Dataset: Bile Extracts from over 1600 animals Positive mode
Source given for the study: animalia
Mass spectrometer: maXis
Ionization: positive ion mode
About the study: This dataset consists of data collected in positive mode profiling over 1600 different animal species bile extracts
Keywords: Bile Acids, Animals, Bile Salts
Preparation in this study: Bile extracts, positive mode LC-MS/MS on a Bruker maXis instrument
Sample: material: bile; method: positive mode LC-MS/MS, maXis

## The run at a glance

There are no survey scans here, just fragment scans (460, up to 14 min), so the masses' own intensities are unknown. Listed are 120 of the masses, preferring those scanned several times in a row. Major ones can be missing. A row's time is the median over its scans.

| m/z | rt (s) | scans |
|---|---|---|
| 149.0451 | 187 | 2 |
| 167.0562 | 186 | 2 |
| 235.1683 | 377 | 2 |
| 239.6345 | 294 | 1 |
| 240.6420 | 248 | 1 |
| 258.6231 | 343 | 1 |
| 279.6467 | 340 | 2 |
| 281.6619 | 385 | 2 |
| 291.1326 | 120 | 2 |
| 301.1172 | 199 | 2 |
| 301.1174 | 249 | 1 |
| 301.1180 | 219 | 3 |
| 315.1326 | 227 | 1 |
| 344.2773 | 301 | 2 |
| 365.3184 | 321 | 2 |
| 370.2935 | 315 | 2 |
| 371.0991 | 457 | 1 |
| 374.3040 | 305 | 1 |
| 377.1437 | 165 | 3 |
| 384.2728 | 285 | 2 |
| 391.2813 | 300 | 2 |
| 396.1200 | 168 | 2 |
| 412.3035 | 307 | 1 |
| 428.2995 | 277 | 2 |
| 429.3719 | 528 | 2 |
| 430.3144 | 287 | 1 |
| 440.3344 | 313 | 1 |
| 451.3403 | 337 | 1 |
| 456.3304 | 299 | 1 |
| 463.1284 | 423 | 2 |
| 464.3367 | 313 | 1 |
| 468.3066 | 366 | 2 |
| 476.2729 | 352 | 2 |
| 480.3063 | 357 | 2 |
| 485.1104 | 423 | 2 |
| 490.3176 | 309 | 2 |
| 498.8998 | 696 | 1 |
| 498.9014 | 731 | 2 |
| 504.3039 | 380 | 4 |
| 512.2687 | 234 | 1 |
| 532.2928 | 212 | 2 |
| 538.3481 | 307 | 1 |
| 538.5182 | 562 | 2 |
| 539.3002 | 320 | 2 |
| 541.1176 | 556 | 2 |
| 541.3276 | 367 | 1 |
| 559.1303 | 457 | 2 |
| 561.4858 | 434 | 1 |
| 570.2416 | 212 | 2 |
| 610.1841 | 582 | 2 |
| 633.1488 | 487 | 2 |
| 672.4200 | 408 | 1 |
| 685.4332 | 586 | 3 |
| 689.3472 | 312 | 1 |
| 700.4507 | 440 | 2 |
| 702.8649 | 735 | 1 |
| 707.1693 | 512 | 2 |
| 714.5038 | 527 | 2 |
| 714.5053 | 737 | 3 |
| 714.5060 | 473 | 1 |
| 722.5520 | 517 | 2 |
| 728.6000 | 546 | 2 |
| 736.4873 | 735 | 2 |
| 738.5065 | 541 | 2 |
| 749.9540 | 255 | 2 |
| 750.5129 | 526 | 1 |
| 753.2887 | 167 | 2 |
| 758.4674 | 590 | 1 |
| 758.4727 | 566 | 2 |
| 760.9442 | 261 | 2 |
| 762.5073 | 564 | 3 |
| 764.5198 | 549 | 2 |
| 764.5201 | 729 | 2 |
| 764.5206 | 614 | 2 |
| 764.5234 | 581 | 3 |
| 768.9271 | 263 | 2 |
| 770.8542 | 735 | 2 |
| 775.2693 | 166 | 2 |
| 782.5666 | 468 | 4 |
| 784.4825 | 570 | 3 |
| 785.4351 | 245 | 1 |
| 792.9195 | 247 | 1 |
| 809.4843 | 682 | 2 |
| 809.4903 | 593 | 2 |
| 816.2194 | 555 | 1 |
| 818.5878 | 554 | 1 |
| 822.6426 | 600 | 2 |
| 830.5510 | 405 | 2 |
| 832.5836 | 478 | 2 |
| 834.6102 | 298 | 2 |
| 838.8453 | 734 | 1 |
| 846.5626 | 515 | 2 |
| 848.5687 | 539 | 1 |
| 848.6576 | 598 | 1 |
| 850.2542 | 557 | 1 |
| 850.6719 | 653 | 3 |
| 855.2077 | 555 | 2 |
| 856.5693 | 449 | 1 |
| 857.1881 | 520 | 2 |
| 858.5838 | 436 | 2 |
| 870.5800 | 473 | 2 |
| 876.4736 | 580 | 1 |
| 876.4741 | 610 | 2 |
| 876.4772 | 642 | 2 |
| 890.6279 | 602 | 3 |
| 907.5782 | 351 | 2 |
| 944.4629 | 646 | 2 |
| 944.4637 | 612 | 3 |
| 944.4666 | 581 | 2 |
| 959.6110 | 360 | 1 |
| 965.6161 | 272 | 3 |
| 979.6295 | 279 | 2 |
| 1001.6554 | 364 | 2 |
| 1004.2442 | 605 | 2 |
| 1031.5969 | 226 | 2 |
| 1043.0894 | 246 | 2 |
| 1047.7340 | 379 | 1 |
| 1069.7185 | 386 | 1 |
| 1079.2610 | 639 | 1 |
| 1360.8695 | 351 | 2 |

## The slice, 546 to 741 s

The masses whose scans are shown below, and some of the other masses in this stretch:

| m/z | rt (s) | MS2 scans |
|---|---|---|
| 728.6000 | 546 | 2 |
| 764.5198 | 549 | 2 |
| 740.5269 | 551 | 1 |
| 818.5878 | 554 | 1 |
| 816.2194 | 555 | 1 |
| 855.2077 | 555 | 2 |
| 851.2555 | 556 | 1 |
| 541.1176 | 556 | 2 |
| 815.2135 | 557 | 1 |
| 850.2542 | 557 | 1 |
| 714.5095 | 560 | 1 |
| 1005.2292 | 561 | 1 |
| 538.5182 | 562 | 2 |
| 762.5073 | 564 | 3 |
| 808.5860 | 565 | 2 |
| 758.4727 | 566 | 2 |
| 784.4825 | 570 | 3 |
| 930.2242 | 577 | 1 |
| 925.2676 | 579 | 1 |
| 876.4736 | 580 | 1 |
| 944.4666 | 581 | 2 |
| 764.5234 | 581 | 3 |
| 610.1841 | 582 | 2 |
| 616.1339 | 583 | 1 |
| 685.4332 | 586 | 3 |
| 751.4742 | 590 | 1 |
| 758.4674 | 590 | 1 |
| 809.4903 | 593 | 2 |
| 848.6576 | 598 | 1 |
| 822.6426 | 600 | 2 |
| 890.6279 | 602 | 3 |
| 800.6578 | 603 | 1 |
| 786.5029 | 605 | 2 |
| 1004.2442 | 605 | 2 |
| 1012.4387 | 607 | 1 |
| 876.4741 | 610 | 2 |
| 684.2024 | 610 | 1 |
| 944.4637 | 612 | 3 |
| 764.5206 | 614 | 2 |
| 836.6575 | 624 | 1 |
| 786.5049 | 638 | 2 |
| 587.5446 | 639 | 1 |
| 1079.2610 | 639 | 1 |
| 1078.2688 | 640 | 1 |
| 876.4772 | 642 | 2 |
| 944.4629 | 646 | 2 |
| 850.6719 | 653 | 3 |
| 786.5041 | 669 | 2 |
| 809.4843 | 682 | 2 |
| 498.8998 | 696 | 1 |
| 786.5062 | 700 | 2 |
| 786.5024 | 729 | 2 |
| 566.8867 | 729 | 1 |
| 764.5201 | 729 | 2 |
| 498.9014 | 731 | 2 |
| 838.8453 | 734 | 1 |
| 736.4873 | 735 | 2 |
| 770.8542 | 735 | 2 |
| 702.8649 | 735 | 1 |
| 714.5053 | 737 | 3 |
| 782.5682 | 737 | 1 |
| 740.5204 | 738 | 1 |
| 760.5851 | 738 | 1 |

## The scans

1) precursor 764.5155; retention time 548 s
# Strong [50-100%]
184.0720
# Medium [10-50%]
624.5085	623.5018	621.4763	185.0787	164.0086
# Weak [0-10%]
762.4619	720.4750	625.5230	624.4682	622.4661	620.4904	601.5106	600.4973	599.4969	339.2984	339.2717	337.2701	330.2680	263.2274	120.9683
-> Best ion formula, uncertain: C43H75NO8P+. (p = 0.76). Likely class: Glycerophospholipids.
Peak formulas, by exact mass: 120.9683 = C2H2O4P+; 339.2717 = C24H35O+; 624.5085 = C37H71NO4P+ (loss of C6H4O4); 625.5230 = C41H69O4+ (loss of C2H6NO4P)

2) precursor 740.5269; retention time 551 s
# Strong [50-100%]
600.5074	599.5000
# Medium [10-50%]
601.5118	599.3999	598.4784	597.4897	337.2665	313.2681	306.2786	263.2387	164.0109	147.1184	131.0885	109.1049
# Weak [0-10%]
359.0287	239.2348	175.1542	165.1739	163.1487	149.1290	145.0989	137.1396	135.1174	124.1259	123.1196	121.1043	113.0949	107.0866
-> Best ion formula, uncertain: C41H75NO8P+. (p = 0.76). Likely class: Glycerophospholipids.
Peak formulas, by exact mass: 107.0866 = C8H11+; 113.0949 = C7H13O+; 135.1174 = C10H15+; 147.1184 = C11H15+; 163.1487 = C12H19+; 164.0109 = C4H7NO4P+; 263.2387 = C18H31O+; 306.2786 = C20H36NO+; 600.5074 = C35H71NO4P+ (loss of C6H4O4)

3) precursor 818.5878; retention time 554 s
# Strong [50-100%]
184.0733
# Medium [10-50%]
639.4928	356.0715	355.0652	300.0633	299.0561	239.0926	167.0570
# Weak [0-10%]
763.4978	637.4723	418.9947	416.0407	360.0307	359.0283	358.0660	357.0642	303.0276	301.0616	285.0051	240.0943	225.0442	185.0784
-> A weak lead: PC 36:2;O2, C44H84NO10P, [M+H]+. (p = 0.66).
Peak formulas, by exact mass: 167.0570 = C5H11O6+; 239.0926 = C12H15O5+

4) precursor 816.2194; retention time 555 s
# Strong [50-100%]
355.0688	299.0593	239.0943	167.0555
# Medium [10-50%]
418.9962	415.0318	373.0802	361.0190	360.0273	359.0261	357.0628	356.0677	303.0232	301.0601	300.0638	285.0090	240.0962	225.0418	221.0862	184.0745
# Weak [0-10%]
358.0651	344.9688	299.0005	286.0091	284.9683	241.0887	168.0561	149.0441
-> Likely siloxane background ion. (p = 0.95)

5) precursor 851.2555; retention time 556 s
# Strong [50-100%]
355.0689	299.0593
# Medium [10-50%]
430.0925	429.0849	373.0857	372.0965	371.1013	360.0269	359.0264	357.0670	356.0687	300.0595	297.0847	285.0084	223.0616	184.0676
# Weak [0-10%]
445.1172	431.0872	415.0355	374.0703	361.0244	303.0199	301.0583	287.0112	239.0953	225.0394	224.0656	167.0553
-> Likely siloxane background ion. (p = 0.95)

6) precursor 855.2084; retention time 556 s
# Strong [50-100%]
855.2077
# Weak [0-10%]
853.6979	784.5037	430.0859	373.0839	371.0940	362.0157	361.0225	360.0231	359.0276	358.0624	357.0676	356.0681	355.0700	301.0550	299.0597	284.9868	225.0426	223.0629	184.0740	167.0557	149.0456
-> Likely siloxane background ion. (p = 0.73)

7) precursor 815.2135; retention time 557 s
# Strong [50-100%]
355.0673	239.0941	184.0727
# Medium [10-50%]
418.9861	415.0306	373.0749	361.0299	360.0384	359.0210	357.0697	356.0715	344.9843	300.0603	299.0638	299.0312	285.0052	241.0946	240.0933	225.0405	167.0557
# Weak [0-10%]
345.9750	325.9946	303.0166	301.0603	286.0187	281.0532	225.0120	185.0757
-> Likely siloxane background ion. A better scan would help confirm this. (p = 0.93)

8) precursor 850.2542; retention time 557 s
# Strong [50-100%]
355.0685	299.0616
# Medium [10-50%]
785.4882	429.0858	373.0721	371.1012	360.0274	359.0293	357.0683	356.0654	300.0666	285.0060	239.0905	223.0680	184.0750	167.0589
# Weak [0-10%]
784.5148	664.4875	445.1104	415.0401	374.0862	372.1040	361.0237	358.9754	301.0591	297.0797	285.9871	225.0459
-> Likely siloxane background ion. (p = 0.95)

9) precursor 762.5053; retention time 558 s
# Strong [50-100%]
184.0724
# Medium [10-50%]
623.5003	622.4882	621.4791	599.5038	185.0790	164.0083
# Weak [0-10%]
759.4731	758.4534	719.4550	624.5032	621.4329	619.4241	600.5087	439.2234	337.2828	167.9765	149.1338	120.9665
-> Best ion formula, uncertain: C41H74NNaO8P+. (p = 0.64). Likely class: Glycerophospholipids.
Peak formulas, by exact mass: 149.1338 = C11H17+; 164.0083 = C2H8NNaO4P+; 185.0790 = C7H14NaO4+; 622.4882 = C40H64NO4+

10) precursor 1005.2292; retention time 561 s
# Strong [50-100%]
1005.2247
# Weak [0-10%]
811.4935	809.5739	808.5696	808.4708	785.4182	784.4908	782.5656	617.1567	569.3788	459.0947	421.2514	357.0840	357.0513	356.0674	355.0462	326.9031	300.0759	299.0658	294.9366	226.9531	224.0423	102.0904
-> Likely siloxane background ion. A better scan would help confirm this. (p = 0.93)

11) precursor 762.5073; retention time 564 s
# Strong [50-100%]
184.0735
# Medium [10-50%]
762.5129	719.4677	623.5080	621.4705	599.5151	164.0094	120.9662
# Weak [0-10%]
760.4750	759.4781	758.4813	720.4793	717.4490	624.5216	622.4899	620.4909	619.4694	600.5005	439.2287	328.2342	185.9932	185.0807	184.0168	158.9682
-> Best ion formula, uncertain: C41H74NNaO8P+. A better scan would help confirm this. (p = 0.81).
Peak formulas, by exact mass: 185.0807 = C9H13O4+; 185.9932 = C4H6NNaO4P+; 599.5151 = C36H72O4P+ (loss of C5H2NNaO4); 717.4490 = C39H67NaO8P+ (loss of C2H7N); 719.4677 = C39H69NaO8P+ (loss of C2H5N); 762.5129 = precursor

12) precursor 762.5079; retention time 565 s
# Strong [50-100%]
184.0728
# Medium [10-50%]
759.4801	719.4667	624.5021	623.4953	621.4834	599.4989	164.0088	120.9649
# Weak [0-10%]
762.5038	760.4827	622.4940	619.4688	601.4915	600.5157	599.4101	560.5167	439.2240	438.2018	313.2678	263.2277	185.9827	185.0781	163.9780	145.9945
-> Best ion formula, uncertain: C41H74NNaO8P+. (p = 0.64). Likely class: Glycerophospholipids.
Peak formulas, by exact mass: 164.0088 = C2H8NNaO4P+; 621.4834 = C39H66NaO4+ (loss of C2H8NO4P); 719.4667 = C39H69NaO8P+ (loss of C2H5N); 762.5038 = precursor

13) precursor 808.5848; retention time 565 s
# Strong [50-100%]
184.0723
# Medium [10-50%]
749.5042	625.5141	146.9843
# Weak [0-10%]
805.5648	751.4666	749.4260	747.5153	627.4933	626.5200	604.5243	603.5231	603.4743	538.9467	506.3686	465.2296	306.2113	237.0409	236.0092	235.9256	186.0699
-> A weak lead: PC 38:5, C46H82NO8P, [M+H]+. (p = 0.53).
Peak formulas, by exact mass: 146.9843 = C4H4O4P+; 603.4743 = C34H68O6P+

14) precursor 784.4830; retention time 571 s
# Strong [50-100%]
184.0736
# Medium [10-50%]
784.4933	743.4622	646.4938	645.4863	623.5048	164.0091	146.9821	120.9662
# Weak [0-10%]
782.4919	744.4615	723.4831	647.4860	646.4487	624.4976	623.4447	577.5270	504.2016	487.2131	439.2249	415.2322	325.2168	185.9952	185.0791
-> Best ion formula, uncertain: C43H72NNaO8P+. (p = 0.58).
Peak formulas, by exact mass: 146.9821 = C2H5NaO4P+; 164.0091 = C2H8NNaO4P+; 185.9952 = C6H5NO4P+; 784.4933 = precursor

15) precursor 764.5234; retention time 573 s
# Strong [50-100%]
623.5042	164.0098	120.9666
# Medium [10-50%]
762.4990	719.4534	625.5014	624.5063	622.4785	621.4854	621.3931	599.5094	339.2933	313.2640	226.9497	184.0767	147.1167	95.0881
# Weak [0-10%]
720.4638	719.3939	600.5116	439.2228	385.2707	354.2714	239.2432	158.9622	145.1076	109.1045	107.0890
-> Best ion formula, uncertain: C43H75NO8P+. (p = 0.76). Likely class: Glycerophospholipids.
Peak formulas, by exact mass: 147.1167 = C11H15+; 164.0098 = C4H7NO4P+; 439.2228 = C23H36O6P+; 599.5094 = C39H67O4+ (loss of C4H8NO4P); 621.3931 = C35H58O7P+ (loss of C8H17NO); 623.5042 = C41H67O4+ (loss of C2H8NO4P); 720.4638 = C40H67NO8P+ (loss of C3H8)

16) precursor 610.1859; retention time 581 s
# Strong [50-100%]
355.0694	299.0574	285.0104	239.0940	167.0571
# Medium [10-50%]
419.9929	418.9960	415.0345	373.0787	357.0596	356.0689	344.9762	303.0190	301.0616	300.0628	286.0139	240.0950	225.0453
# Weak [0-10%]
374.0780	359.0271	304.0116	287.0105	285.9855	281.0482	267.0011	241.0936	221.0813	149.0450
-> Likely siloxane background ion. (p = 0.95)

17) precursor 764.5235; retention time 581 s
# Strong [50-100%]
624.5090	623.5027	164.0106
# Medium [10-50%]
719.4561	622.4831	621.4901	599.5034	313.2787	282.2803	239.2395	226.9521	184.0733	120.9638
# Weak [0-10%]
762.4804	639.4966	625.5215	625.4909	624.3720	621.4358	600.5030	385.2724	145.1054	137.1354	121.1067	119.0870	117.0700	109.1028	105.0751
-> Best ion formula, uncertain: C43H75NO8P+. (p = 0.84).
Peak formulas, by exact mass: 109.1028 = C8H13+; 117.0700 = C9H9+; 119.0870 = C9H11+; 164.0106 = C4H7NO4P+; 239.2395 = C16H31O+; 282.2803 = C18H36NO+; 599.5034 = C39H67O4+ (loss of C4H8NO4P); 600.5030 = C38H66NO4+ (loss of C5H9O4P); 624.3720 = C33H55NO8P+ (loss of C10H20); 624.5090 = C37H71NO4P+ (loss of C6H4O4); 625.5215 = C41H69O4+ (loss of C2H6NO4P)

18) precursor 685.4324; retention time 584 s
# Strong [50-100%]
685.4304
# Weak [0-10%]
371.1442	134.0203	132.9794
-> Ion formula C42H63NaO4P+; adduct and structure open. Another ion of the same compound would help confirm this.

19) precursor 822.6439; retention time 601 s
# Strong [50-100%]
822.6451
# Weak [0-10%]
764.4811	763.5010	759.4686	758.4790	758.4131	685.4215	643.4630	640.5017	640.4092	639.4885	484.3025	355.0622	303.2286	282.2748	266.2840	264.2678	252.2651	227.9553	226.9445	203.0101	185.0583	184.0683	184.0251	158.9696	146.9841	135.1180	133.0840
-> Best ion formula, uncertain: C46H89NNaO9+. A better scan would help confirm this.

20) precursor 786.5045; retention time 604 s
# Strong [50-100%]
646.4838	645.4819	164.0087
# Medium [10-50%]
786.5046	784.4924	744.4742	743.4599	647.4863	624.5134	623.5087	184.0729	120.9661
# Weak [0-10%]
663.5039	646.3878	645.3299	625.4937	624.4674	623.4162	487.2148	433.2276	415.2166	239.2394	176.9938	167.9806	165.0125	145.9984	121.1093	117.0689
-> Ion formula C43H74NNaO8P+; adduct and structure open. (p = 0.98). Likely class: Glycerophospholipids.
Peak formulas, by exact mass: 145.9984 = C2H6NNaO3P+; 164.0087 = C2H8NNaO4P+; 239.2394 = C16H31O+; 623.5087 = C41H67O4+ (loss of C2H7NNaO4P); 743.4599 = C41H69NaO8P+ (loss of C2H5N); 786.5046 = precursor

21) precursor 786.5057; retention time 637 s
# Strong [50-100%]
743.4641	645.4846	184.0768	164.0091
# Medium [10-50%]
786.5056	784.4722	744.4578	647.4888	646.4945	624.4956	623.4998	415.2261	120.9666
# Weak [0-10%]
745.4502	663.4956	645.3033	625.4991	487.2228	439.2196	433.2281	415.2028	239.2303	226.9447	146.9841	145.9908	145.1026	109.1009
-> Ion formula C43H74NNaO8P+; adduct and structure open. (p = 0.98). Likely class: Glycerophospholipids.
Peak formulas, by exact mass: 109.1009 = C8H13+; 145.1026 = C11H13+; 146.9841 = C4H4O4P+; 164.0091 = C2H8NNaO4P+; 439.2196 = C21H37NaO6P+; 487.2228 = C25H37NaO6P+; 743.4641 = C41H69NaO8P+ (loss of C2H5N); 744.4578 = C40H68NNaO8P+ (loss of C3H6); 786.5056 = precursor

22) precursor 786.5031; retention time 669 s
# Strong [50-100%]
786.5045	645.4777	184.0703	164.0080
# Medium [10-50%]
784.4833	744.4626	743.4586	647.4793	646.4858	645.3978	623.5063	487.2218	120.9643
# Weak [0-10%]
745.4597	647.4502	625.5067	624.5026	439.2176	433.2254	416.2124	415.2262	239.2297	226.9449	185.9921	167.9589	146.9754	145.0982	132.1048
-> Ion formula C43H74NNaO8P+; adduct and structure open. (p = 0.98). Likely class: Glycerophospholipids.
Peak formulas, by exact mass: 164.0080 = C2H8NNaO4P+; 185.9921 = C4H6NNaO4P+; 487.2218 = C25H37NaO6P+; 645.3978 = C37H58O7P+; 743.4586 = C41H69NaO8P+ (loss of C2H5N); 744.4626 = C40H68NNaO8P+ (loss of C3H6); 786.5045 = precursor

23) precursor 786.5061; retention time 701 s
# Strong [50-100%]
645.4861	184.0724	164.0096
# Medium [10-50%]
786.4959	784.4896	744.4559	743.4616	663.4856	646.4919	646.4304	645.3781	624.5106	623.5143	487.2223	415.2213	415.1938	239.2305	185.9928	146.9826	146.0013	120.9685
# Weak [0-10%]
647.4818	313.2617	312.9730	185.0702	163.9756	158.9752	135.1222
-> Ion formula C43H74NNaO8P+; adduct and structure open. (p = 0.98). Likely class: Glycerophospholipids.
Peak formulas, by exact mass: 120.9685 = C2H2O4P+; 146.0013 = C4H5NO3P+; 146.9826 = C2H5NaO4P+; 163.9756 = C3H3NO5P+; 185.9928 = C4H6NNaO4P+; 487.2223 = C25H37NaO6P+; 623.5143 = C38H72O4P+ (loss of C5H2NNaO4); 645.4861 = C41H66NaO4+ (loss of C2H8NO4P); 743.4616 = C41H69NaO8P+ (loss of C2H5N); 744.4559 = C40H68NNaO8P+ (loss of C3H6)

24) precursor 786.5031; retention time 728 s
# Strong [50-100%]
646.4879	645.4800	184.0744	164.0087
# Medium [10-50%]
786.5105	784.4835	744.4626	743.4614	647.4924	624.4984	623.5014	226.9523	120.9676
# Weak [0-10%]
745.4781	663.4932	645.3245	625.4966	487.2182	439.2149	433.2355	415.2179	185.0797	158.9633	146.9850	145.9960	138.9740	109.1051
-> Ion formula C43H74NNaO8P+; adduct and structure open. (p = 0.98). Likely class: Glycerophospholipids.
Peak formulas, by exact mass: 120.9676 = C2H2O4P+; 146.9850 = C4H4O4P+; 164.0087 = C2H8NNaO4P+; 743.4614 = C41H69NaO8P+ (loss of C2H5N); 744.4626 = C40H68NNaO8P+ (loss of C3H6); 786.5105 = precursor

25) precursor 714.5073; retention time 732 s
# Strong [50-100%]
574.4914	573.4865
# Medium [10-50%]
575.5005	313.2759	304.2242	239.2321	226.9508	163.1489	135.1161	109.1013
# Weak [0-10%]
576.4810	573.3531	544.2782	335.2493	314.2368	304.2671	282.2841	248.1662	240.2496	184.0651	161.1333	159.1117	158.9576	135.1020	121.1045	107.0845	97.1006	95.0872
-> PE 34:3, C39H72NO8P, [M+H]+; phosphatidylethanolamine by its class-specific fragments. Only the total of carbons and double bonds is known.
Peak formulas, by exact mass: 95.0872 = C7H11+; 97.1006 = C7H13+; 107.0845 = C8H11+; 109.1013 = C8H13+; 135.1020 = C6H15O3+; 135.1161 = C10H15+; 161.1333 = C12H17+; 163.1489 = C12H19+; 248.1662 = C15H22NO2+; 304.2671 = C20H34NO+; 313.2759 = C19H37O3+; 573.3531 = C30H54O8P+ (loss of C9H19N); 573.4865 = C37H65O4+ (loss of C2H8NO4P); 574.4914 = C33H69NO4P+ (loss of C6H4O4)

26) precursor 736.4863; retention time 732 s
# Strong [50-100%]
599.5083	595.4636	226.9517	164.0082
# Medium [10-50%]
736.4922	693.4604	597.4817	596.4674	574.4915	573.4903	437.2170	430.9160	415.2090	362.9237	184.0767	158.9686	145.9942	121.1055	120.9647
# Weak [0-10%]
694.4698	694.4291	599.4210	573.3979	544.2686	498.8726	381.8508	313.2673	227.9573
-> Appears at about the same time as scan 25, and the two masses fit one molecule, C39H72NO8P, as [M+H]+ there and [M+Na]+ here. So this ion is probably C39H72NNaO8P+.
Peak formulas, by exact mass: 164.0082 = C2H8NNaO4P+; 736.4922 = precursor

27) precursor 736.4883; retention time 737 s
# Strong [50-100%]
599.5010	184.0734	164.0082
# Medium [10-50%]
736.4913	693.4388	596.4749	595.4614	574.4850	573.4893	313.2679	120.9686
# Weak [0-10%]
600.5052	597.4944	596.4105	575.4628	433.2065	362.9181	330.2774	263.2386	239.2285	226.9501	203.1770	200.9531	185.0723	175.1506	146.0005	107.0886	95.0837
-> Appears at about the same time as scan 25, and the two masses fit one molecule, C39H72NO8P, as [M+H]+ there and [M+Na]+ here. The ion is then C39H72NNaO8P+.
Peak formulas, by exact mass: 120.9686 = C2H2O4P+; 146.0005 = C4H5NO3P+; 164.0082 = C2H8NNaO4P+; 263.2386 = C18H31O+; 596.4749 = C33H68NNaO4P+ (loss of C6H4O4); 599.5010 = C37H68NaO4+ (loss of C2H4NO4P); 736.4913 = precursor

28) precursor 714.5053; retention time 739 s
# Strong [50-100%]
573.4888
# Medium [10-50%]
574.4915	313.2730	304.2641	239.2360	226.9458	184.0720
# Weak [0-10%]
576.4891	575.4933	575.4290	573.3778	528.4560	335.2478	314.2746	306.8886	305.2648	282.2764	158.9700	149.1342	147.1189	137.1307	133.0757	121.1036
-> Ion formula C39H73NO8P+; adduct and structure open. (p = 1.00). Likely class: Glycerophospholipids.
Peak formulas, by exact mass: 149.1342 = C11H17+; 158.9700 = CH4O7P+; 239.2360 = C16H31O+; 304.2641 = C20H34NO+; 313.2730 = C19H37O3+; 573.4888 = C37H65O4+ (loss of C2H8NO4P)

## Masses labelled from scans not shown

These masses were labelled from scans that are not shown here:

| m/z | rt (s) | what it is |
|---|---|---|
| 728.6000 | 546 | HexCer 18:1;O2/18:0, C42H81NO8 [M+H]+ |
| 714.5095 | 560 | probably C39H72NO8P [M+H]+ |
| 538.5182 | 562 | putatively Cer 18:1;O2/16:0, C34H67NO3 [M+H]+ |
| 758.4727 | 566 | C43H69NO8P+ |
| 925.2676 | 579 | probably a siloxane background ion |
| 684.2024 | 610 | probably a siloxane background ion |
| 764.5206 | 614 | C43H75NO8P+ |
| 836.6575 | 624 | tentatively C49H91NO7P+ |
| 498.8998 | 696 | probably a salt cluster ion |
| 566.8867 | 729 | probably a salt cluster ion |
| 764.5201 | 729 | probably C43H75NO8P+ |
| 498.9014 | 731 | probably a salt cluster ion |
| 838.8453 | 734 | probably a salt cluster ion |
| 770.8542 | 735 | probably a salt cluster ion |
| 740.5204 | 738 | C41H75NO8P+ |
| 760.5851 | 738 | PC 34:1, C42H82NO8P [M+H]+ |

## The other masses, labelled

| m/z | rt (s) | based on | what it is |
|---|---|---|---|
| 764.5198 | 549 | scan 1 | tentatively C43H75NO8P+ |
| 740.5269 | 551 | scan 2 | tentatively C41H75NO8P+ |
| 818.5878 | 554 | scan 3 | tentatively PC 36:2;O2, C44H84NO10P [M+H]+ |
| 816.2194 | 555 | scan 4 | probably a siloxane background ion |
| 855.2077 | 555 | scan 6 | probably a siloxane background ion |
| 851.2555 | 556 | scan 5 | probably a siloxane background ion |
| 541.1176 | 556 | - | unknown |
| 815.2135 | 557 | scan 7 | probably a siloxane background ion |
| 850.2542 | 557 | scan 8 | probably a siloxane background ion |
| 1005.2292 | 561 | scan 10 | probably a siloxane background ion |
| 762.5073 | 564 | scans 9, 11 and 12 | tentatively C41H74NNaO8P+ |
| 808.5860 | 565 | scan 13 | tentatively PC 38:5, C46H82NO8P [M+H]+ |
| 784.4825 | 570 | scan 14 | tentatively C43H72NNaO8P+ |
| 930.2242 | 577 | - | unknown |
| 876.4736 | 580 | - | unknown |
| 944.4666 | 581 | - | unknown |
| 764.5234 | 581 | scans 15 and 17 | tentatively C43H75NO8P+ |
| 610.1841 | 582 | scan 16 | probably a siloxane background ion |
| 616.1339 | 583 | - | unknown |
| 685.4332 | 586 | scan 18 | probably C42H63NaO4P+ |
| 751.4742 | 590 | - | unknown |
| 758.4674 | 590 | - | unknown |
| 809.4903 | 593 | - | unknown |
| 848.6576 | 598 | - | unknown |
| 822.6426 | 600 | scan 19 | tentatively C46H89NNaO9+ |
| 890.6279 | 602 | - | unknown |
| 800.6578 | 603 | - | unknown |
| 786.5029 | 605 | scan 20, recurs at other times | C43H74NNaO8P+ (perhaps background, or a peak's tail) |
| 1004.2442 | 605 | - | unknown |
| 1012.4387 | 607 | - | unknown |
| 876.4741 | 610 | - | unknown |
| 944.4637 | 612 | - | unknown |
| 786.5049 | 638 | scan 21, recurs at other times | C43H74NNaO8P+ (perhaps background, or a peak's tail) |
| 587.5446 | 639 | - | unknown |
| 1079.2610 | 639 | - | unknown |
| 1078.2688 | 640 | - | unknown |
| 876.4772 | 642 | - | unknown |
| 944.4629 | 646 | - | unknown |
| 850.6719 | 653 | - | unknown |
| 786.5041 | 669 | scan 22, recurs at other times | C43H74NNaO8P+ (perhaps background, or a peak's tail) |
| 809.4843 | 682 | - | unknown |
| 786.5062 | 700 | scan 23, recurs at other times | C43H74NNaO8P+ (perhaps background, or a peak's tail) |
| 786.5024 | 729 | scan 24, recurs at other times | C43H74NNaO8P+ (perhaps background, or a peak's tail) |
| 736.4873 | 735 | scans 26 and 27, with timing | probably [M+Na]+ of the molecule that gives 714.5053 (PE 34:3) |
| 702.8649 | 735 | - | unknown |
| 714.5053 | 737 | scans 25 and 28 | PE 34:3, C39H72NO8P [M+H]+ |
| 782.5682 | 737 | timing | probably [M+Na]+ of the molecule that gives 760.5851 (PC 34:1) |

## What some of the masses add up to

- At 737 s, 2 masses probably come from one molecule, PE 34:3 (C39H72NO8P): 714.5053 [M+H]+ and 736.4873 [M+Na]+.
- At 738 s, 2 masses probably come from one molecule, PC 34:1 (C42H82NO8P): 760.5851 [M+H]+ and 782.5682 [M+Na]+.